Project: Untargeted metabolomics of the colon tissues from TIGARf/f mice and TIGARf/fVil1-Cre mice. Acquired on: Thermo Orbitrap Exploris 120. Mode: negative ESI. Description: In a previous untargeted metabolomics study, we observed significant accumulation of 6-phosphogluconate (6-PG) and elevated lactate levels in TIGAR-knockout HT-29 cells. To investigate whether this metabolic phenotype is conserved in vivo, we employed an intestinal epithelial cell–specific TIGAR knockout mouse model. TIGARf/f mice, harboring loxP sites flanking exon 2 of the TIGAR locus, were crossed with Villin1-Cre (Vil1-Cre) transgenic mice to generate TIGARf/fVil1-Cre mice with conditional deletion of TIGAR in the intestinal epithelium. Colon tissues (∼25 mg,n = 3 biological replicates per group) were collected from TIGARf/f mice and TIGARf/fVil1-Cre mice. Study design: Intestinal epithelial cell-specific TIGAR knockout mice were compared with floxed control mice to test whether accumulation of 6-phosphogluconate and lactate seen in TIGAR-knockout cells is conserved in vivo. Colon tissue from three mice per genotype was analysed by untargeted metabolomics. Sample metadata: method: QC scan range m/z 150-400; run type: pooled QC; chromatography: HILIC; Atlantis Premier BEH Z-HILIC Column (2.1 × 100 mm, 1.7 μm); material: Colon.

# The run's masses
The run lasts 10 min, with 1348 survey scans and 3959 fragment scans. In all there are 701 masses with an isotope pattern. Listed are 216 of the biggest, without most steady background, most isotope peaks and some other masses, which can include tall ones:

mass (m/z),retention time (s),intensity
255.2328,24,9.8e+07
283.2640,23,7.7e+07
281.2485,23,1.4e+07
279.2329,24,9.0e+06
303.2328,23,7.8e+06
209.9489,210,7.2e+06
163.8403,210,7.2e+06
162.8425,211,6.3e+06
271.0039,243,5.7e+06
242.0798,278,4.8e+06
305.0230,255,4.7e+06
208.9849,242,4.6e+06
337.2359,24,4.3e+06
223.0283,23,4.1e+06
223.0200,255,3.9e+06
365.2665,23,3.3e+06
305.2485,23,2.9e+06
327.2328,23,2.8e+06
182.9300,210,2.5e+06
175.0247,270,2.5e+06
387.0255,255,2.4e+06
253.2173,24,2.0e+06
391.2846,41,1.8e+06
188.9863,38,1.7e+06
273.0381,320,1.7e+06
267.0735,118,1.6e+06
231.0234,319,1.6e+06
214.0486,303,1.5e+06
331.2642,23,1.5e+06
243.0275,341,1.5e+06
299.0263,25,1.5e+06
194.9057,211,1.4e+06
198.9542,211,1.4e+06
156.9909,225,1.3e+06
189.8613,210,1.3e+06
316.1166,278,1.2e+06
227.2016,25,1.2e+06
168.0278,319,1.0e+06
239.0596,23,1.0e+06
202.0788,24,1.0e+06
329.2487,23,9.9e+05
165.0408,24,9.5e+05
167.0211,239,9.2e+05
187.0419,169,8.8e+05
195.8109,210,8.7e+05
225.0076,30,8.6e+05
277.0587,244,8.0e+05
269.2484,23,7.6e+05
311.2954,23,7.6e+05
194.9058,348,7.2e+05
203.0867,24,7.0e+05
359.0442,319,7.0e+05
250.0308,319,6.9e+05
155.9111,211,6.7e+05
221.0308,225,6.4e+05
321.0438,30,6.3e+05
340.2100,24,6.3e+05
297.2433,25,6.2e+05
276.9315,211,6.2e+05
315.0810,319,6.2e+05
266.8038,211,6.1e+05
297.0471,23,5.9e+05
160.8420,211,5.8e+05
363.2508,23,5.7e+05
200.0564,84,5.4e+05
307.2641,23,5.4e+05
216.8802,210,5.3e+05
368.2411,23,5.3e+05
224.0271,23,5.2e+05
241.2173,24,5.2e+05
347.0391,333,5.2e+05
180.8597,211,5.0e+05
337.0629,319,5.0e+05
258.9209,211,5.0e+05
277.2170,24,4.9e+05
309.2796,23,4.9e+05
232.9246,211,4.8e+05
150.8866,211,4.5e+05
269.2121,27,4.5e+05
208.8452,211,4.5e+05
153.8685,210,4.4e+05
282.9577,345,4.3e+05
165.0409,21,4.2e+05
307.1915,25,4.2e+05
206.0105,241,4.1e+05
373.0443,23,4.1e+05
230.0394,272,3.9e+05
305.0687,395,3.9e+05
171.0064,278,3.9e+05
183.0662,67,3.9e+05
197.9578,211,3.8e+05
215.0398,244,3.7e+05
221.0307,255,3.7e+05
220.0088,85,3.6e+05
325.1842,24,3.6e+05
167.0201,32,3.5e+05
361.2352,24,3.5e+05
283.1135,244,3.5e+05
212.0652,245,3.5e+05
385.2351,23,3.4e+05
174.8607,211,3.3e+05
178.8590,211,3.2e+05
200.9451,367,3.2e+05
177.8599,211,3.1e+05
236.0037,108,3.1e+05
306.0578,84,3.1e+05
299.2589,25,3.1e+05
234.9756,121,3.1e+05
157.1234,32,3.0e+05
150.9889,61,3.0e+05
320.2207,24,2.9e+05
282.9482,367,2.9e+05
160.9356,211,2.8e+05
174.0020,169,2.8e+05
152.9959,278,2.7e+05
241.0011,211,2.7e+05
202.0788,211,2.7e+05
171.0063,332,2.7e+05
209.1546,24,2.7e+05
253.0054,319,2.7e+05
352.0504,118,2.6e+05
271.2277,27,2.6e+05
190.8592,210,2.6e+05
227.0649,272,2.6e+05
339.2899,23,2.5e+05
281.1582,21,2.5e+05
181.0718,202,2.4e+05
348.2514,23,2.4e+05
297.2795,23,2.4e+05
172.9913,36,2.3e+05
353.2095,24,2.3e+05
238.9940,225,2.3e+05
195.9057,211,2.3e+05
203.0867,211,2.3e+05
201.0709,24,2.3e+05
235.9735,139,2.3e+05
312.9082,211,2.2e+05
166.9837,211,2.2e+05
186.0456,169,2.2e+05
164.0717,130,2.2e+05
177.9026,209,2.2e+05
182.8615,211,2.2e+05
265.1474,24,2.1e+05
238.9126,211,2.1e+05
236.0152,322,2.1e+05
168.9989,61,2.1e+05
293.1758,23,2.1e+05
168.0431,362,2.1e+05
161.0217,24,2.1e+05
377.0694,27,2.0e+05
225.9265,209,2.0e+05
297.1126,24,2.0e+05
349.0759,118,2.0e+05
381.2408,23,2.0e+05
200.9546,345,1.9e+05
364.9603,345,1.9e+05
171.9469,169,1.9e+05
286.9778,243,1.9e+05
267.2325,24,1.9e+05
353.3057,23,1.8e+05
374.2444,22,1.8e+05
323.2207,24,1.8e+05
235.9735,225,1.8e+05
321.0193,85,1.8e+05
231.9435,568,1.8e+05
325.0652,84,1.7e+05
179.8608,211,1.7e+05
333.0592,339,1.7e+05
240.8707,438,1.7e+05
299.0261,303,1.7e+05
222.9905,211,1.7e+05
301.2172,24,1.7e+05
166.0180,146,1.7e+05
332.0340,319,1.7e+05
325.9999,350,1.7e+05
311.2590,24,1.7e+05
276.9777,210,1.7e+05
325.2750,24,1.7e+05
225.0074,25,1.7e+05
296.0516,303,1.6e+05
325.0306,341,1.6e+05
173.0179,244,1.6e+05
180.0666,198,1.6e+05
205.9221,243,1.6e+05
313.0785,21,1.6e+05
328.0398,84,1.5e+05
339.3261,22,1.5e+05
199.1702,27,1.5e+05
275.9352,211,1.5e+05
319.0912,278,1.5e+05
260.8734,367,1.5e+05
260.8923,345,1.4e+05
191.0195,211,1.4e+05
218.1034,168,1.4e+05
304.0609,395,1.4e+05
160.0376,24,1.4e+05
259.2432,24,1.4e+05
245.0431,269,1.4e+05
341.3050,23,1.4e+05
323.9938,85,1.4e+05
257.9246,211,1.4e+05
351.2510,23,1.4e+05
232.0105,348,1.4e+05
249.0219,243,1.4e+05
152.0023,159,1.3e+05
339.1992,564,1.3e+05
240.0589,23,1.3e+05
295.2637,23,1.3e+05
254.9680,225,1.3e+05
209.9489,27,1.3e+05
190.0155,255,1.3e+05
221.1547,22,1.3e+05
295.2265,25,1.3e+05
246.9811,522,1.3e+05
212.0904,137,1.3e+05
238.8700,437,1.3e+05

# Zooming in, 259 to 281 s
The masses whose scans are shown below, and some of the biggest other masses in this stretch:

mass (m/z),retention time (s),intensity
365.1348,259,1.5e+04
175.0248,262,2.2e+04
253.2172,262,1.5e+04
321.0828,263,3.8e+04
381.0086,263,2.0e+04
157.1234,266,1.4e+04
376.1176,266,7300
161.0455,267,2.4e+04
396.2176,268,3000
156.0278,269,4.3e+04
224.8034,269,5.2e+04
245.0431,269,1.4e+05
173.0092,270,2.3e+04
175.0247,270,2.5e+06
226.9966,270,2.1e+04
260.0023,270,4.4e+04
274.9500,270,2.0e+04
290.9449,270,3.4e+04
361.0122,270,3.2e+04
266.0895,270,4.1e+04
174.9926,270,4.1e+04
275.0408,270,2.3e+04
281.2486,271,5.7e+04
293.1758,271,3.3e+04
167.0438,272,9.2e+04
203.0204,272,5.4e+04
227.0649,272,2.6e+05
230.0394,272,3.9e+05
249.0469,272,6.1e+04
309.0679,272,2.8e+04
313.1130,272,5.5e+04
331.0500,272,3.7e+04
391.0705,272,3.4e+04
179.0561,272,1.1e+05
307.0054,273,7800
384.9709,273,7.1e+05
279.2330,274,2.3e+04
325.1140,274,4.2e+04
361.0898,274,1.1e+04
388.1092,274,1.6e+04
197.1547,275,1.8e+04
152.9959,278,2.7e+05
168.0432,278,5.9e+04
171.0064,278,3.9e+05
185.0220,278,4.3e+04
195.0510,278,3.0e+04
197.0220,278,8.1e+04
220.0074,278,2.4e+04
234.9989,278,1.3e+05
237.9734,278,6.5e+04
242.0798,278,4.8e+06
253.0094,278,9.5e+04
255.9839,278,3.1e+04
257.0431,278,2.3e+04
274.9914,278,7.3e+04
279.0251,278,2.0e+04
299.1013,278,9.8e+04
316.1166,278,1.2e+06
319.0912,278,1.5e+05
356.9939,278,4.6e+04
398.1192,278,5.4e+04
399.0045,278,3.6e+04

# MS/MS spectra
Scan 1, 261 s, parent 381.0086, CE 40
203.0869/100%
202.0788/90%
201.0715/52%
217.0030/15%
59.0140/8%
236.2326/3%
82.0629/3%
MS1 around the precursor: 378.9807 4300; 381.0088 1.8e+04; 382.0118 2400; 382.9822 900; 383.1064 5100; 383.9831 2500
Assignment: Ranked ion formulas (unconfirmed): C21H11Cl2O3- 0.20. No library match.

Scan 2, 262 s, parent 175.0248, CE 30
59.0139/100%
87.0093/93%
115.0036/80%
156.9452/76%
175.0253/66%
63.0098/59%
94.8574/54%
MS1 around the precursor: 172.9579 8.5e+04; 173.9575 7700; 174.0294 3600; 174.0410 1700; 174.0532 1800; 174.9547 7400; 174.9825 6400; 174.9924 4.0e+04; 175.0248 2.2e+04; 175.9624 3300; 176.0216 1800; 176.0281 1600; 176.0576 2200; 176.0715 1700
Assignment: Composition C6H7O6-; not identified further. A better scan would help confirm this. The spectrum may be mixed.
Peak formulas, by exact mass: 175.0253 = C6H7O6- precursor; 115.0036 = C4H3O4- (C2H4O2 lost); 87.0093 = C3H3O3- (C3H4O3 lost); 63.0098 = CH3O3-; 59.0139 = C2H3O2-

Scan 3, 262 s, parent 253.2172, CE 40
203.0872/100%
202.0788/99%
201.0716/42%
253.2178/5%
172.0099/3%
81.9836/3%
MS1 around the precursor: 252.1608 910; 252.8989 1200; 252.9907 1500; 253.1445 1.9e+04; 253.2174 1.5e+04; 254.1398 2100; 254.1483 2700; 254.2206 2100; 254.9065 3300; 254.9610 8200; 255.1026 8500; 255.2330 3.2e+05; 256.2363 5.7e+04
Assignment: Likely formula C16H30O2 ([M-H]-, ion C16H29O2-). Some main peaks are unassigned, so the spectrum may be mixed. The spectrum may be mixed.

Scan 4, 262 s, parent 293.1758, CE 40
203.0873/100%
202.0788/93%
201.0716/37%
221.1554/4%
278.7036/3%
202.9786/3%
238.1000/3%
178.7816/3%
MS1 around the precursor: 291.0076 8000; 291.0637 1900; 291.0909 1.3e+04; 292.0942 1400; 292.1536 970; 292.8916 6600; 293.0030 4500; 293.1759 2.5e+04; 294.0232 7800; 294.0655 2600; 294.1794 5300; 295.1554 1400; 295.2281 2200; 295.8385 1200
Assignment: Ion formula probably C17H25O4-. Some main peaks are unassigned, so the spectrum may be mixed.

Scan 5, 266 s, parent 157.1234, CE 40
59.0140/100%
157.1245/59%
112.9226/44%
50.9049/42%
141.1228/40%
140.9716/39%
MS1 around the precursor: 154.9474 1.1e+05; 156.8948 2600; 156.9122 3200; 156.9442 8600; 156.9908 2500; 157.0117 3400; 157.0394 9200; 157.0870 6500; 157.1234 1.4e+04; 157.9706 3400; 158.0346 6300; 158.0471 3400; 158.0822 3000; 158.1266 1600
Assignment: Likely formula C9H18O2 ([M-H]-, ion C9H17O2-). The spectrum may be mixed.

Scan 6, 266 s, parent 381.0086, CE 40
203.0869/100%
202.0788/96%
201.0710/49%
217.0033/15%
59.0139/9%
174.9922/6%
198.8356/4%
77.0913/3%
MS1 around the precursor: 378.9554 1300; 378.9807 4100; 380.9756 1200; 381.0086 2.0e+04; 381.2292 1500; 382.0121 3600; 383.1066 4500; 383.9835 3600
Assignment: Ranked ion formulas (unconfirmed): C21H12BrF2- 0.23. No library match.

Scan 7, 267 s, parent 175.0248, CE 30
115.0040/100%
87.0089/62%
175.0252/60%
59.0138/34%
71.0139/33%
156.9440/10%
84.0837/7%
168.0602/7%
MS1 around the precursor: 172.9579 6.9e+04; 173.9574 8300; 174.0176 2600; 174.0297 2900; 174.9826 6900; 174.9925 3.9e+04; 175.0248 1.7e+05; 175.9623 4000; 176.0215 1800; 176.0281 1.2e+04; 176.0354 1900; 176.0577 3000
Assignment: Composition C6H7O6-; not identified further.
Peak formulas, by exact mass: 175.0252 = C6H7O6- precursor; 115.0040 = C4H3O4- (C2H4O2 lost); 87.0089 = C3H3O3- (C3H4O3 lost); 71.0139 = C3H3O2-; 59.0138 = C2H3O2-

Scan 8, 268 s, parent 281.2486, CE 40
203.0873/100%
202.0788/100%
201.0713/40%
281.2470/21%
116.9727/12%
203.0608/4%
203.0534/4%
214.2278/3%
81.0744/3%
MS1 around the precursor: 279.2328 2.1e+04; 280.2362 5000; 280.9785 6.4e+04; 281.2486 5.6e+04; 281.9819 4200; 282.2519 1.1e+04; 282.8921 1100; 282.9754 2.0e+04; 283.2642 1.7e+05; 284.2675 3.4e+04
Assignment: Composition C18H33O2-; not identified further. Some main peaks are unassigned, so the spectrum may be mixed. The spectrum may be mixed.

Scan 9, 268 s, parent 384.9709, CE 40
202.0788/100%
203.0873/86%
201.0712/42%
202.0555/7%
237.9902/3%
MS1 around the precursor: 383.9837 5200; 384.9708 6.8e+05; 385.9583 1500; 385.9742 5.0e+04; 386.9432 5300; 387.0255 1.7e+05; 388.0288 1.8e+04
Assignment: Ranked ion formulas (unconfirmed): C16H11Cl2O5S- 0.18. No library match.

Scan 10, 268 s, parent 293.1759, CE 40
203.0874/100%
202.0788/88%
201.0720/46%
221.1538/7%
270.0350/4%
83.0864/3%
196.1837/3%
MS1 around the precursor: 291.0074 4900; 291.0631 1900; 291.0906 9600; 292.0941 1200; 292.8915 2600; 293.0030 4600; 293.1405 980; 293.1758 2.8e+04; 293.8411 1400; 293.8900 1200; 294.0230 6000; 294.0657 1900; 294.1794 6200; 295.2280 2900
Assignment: Ion formula probably C17H25O4-. Some main peaks are unassigned, so the spectrum may be mixed.

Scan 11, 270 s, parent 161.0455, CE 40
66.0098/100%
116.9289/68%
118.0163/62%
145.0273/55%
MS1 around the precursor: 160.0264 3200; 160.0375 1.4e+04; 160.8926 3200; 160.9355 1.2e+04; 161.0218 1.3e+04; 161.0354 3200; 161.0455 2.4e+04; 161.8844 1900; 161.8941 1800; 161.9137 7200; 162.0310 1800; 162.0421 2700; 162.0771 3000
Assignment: Ion formula probably C6H9O5-. Another ion of the same compound would help confirm this. The spectrum may be mixed.

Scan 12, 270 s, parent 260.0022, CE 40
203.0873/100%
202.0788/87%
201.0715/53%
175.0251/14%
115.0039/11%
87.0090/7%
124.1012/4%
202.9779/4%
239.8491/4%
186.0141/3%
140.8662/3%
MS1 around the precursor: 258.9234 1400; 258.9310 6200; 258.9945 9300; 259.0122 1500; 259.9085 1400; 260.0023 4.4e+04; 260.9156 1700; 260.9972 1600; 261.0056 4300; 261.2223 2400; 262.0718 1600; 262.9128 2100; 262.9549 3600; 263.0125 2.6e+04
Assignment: No formula scored well. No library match.

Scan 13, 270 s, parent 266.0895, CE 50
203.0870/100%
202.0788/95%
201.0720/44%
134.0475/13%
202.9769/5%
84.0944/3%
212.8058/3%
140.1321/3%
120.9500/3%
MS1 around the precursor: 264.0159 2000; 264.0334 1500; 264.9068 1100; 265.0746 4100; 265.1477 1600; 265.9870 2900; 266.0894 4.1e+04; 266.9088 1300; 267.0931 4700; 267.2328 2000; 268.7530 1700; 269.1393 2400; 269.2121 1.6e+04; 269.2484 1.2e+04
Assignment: Ion formula probably C10H12N5O4-. Some main peaks are unassigned, so the spectrum may be mixed.

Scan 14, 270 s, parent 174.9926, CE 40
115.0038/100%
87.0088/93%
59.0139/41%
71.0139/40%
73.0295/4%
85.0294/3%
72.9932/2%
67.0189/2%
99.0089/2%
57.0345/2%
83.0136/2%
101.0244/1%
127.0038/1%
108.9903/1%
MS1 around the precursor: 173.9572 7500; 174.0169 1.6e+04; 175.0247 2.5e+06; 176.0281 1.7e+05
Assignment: No formula scored well. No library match. The spectrum may be mixed.

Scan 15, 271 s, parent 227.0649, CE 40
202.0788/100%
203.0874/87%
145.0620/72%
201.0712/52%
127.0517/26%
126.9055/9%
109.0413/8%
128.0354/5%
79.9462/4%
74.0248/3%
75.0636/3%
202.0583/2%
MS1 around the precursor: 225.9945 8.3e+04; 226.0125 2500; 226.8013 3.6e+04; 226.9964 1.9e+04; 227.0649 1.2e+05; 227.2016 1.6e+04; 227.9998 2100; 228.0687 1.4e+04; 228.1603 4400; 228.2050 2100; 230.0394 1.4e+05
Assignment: No formula scored well. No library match.

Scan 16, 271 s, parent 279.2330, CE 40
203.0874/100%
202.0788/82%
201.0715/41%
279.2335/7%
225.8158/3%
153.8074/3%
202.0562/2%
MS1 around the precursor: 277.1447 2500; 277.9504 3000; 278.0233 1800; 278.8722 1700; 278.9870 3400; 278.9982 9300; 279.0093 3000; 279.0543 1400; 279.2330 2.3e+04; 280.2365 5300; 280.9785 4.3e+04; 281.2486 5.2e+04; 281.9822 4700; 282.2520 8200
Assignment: Ion formula probably C18H31O2-. Some main peaks are unassigned, so the spectrum may be mixed.

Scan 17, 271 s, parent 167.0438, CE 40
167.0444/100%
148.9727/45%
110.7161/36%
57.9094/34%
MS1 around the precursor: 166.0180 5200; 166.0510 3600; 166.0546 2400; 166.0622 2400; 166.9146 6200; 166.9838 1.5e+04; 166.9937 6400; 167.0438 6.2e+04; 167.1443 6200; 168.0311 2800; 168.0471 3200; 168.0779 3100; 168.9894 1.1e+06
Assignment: Ion formula probably C5H8N2NaO3-. Another ion of the same compound would help confirm this. Some main peaks are unassigned, so the spectrum may be mixed.

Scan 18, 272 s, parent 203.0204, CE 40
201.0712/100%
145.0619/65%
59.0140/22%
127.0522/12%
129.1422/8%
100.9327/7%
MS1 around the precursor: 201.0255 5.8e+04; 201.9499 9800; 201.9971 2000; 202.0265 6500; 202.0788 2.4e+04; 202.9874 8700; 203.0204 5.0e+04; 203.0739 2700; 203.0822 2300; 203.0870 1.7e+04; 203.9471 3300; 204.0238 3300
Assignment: No formula scored well. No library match.

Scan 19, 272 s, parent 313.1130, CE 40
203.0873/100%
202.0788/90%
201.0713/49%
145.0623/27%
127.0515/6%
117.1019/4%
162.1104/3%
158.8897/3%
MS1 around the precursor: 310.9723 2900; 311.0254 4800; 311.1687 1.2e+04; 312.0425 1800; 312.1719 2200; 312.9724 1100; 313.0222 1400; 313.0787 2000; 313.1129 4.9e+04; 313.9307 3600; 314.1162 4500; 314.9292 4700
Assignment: No formula scored well. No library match.

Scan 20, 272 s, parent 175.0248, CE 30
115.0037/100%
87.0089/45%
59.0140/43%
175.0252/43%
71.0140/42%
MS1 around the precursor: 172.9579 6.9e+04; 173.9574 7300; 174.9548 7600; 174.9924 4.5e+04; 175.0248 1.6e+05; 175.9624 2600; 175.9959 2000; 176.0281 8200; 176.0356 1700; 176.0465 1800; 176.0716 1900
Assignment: Composition C6H7O6-; not identified further. Class: Dihydrofurans.
Peak formulas, by exact mass: 175.0252 = C6H7O6- precursor; 115.0037 = C4H3O4- (C2H4O2 lost); 87.0089 = C3H3O3- (C3H4O3 lost); 71.0140 = C3H3O2-; 59.0140 = C2H3O2-

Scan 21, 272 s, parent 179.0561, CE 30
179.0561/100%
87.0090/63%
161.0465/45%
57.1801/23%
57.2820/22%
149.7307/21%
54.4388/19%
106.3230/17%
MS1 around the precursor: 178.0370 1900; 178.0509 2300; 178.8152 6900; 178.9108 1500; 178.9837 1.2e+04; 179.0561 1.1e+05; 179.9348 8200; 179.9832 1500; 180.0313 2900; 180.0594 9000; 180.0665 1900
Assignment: Likely formula C6H12O6 ([M-H]-, ion C6H11O6-). A better scan would help confirm this.
Chance of each structure for C6H12O6 [M-H]-: 2,3,4,5-tetrahydroxyhexanoic acid, CC(O)C(O)C(O)C(O)C(=O)O (39%); myo-Inositol, OC1C(O)C(O)C(O)C(O)C1O (18%); not listed (43%)
Peak formulas, by exact mass: 179.0561 = C6H11O6- precursor; 161.0465 = C6H9O5- (H2O lost); 87.0090 = C3H3O3- (C3H8O3 lost)

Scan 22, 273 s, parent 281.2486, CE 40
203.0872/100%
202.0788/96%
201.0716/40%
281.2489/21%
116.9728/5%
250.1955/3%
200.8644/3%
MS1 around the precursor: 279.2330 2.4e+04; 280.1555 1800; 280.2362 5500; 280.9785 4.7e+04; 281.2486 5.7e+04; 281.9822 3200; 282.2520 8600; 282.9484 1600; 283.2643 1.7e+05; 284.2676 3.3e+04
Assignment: Composition C18H33O2-; not identified further. Some main peaks are unassigned, so the spectrum may be mixed.

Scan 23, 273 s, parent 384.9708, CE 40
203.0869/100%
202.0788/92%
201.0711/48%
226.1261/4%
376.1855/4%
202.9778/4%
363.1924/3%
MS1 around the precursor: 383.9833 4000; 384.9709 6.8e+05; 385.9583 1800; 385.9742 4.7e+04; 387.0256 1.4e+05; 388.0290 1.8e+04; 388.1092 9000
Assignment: Ranked ion formulas (unconfirmed): C16H11Cl2O5S- 0.19. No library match.

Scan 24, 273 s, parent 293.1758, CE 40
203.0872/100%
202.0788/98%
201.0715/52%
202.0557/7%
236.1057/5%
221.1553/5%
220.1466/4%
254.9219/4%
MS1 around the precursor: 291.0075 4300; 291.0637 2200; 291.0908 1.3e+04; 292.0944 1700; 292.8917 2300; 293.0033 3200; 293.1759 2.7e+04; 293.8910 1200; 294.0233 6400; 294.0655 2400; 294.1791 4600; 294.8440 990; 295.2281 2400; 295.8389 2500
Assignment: Ion formula probably C17H25O4-. Some main peaks are unassigned, so the spectrum may be mixed.

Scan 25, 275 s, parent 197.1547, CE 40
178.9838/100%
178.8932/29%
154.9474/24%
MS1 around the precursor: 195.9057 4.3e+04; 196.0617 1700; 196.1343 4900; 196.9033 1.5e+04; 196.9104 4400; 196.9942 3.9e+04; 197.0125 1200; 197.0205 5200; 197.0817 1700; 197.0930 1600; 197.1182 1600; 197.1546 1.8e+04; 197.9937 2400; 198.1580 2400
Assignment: Ion formula probably C12H21O2-. Some main peaks are unassigned, so the spectrum may be mixed. The spectrum may be mixed.

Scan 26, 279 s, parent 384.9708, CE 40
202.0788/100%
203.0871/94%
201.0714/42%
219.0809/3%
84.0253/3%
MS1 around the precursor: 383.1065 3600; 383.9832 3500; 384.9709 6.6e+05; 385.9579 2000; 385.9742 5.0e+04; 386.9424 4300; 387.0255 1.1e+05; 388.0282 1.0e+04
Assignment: Ranked ion formulas (unconfirmed): C16H11Cl2O5S- 0.17. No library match.

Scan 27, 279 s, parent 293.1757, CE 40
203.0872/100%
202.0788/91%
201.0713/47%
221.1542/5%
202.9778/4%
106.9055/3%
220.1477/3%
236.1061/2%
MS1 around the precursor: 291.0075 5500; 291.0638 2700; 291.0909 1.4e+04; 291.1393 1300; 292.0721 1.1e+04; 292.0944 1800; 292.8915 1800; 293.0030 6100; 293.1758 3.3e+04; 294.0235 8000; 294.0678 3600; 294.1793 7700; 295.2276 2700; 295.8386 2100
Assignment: Ion formula probably C17H25O4-. Some main peaks are unassigned, so the spectrum may be mixed.

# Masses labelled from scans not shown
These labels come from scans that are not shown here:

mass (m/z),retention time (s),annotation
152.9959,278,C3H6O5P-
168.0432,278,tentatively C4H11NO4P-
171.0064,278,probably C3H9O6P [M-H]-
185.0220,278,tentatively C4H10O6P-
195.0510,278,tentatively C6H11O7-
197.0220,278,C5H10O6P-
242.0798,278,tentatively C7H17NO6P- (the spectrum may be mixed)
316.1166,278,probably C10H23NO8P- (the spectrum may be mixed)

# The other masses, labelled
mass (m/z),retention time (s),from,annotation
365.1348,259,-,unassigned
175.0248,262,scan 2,probably C6H7O6- (the spectrum may be mixed)
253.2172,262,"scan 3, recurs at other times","probably C16H30O2 [M-H]- (the spectrum may be mixed) (perhaps background, or a peak's tail)"
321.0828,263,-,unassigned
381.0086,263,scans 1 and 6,unassigned
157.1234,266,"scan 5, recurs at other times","probably C9H18O2 [M-H]- (the spectrum may be mixed) (perhaps background, or a peak's tail)"
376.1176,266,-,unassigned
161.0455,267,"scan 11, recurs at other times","tentatively C6H9O5- (the spectrum may be mixed) (perhaps background, or a peak's tail)"
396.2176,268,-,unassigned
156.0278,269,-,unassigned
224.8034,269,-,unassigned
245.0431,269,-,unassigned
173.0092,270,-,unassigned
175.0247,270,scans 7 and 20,C6H7O6-
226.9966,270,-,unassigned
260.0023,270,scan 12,unassigned
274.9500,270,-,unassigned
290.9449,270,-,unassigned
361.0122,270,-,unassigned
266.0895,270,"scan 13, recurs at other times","tentatively C10H12N5O4- (the spectrum may be mixed) (perhaps background, or a peak's tail)"
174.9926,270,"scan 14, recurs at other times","unassigned (perhaps background, or a peak's tail)"
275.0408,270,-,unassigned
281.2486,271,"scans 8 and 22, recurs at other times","probably C18H33O2- (the spectrum may be mixed) (perhaps background, or a peak's tail)"
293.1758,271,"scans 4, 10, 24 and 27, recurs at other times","tentatively C17H25O4- (the spectrum may be mixed) (perhaps background, or a peak's tail)"
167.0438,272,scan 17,tentatively C5H8N2NaO3- (the spectrum may be mixed)
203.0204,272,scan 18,unassigned
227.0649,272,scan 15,unassigned
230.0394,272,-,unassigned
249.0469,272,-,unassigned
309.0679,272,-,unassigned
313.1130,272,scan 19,unassigned
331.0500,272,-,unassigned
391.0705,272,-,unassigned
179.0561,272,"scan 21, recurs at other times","probably C6H12O6 [M-H]- (perhaps background, or a peak's tail)"
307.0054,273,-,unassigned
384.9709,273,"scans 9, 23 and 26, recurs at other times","unassigned (perhaps background, or a peak's tail)"
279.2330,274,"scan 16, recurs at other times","tentatively C18H31O2- (the spectrum may be mixed) (perhaps background, or a peak's tail)"
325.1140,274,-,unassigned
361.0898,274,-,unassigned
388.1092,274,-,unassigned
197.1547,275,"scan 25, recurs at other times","tentatively C12H21O2- (the spectrum may be mixed) (perhaps background, or a peak's tail)"
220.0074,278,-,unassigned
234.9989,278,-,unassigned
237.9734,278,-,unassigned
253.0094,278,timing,probably [M-H+CH3COONa]- of the molecule that gives 171.0064 (C3H9O6P)
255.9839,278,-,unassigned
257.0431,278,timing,probably [M+CH3COO]- of the molecule that gives 197.0220 (C5H11O6P)
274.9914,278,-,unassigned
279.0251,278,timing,probably [M-H+CH3COONa]- of the molecule that gives 197.0220 (C5H11O6P)
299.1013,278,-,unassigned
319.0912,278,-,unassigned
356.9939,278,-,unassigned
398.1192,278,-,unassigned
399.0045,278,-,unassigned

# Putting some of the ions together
- At 278 s, 2 masses probably come from one molecule, C3H9O6P: 171.0064 [M-H]- and 253.0094 [M-H+CH3COONa]-.
- At 278 s, 3 masses probably come from one molecule, C5H11O6P: 197.0220 [M-H]-, 257.0431 [M+CH3COO]- and 279.0251 [M-H+CH3COONa]-.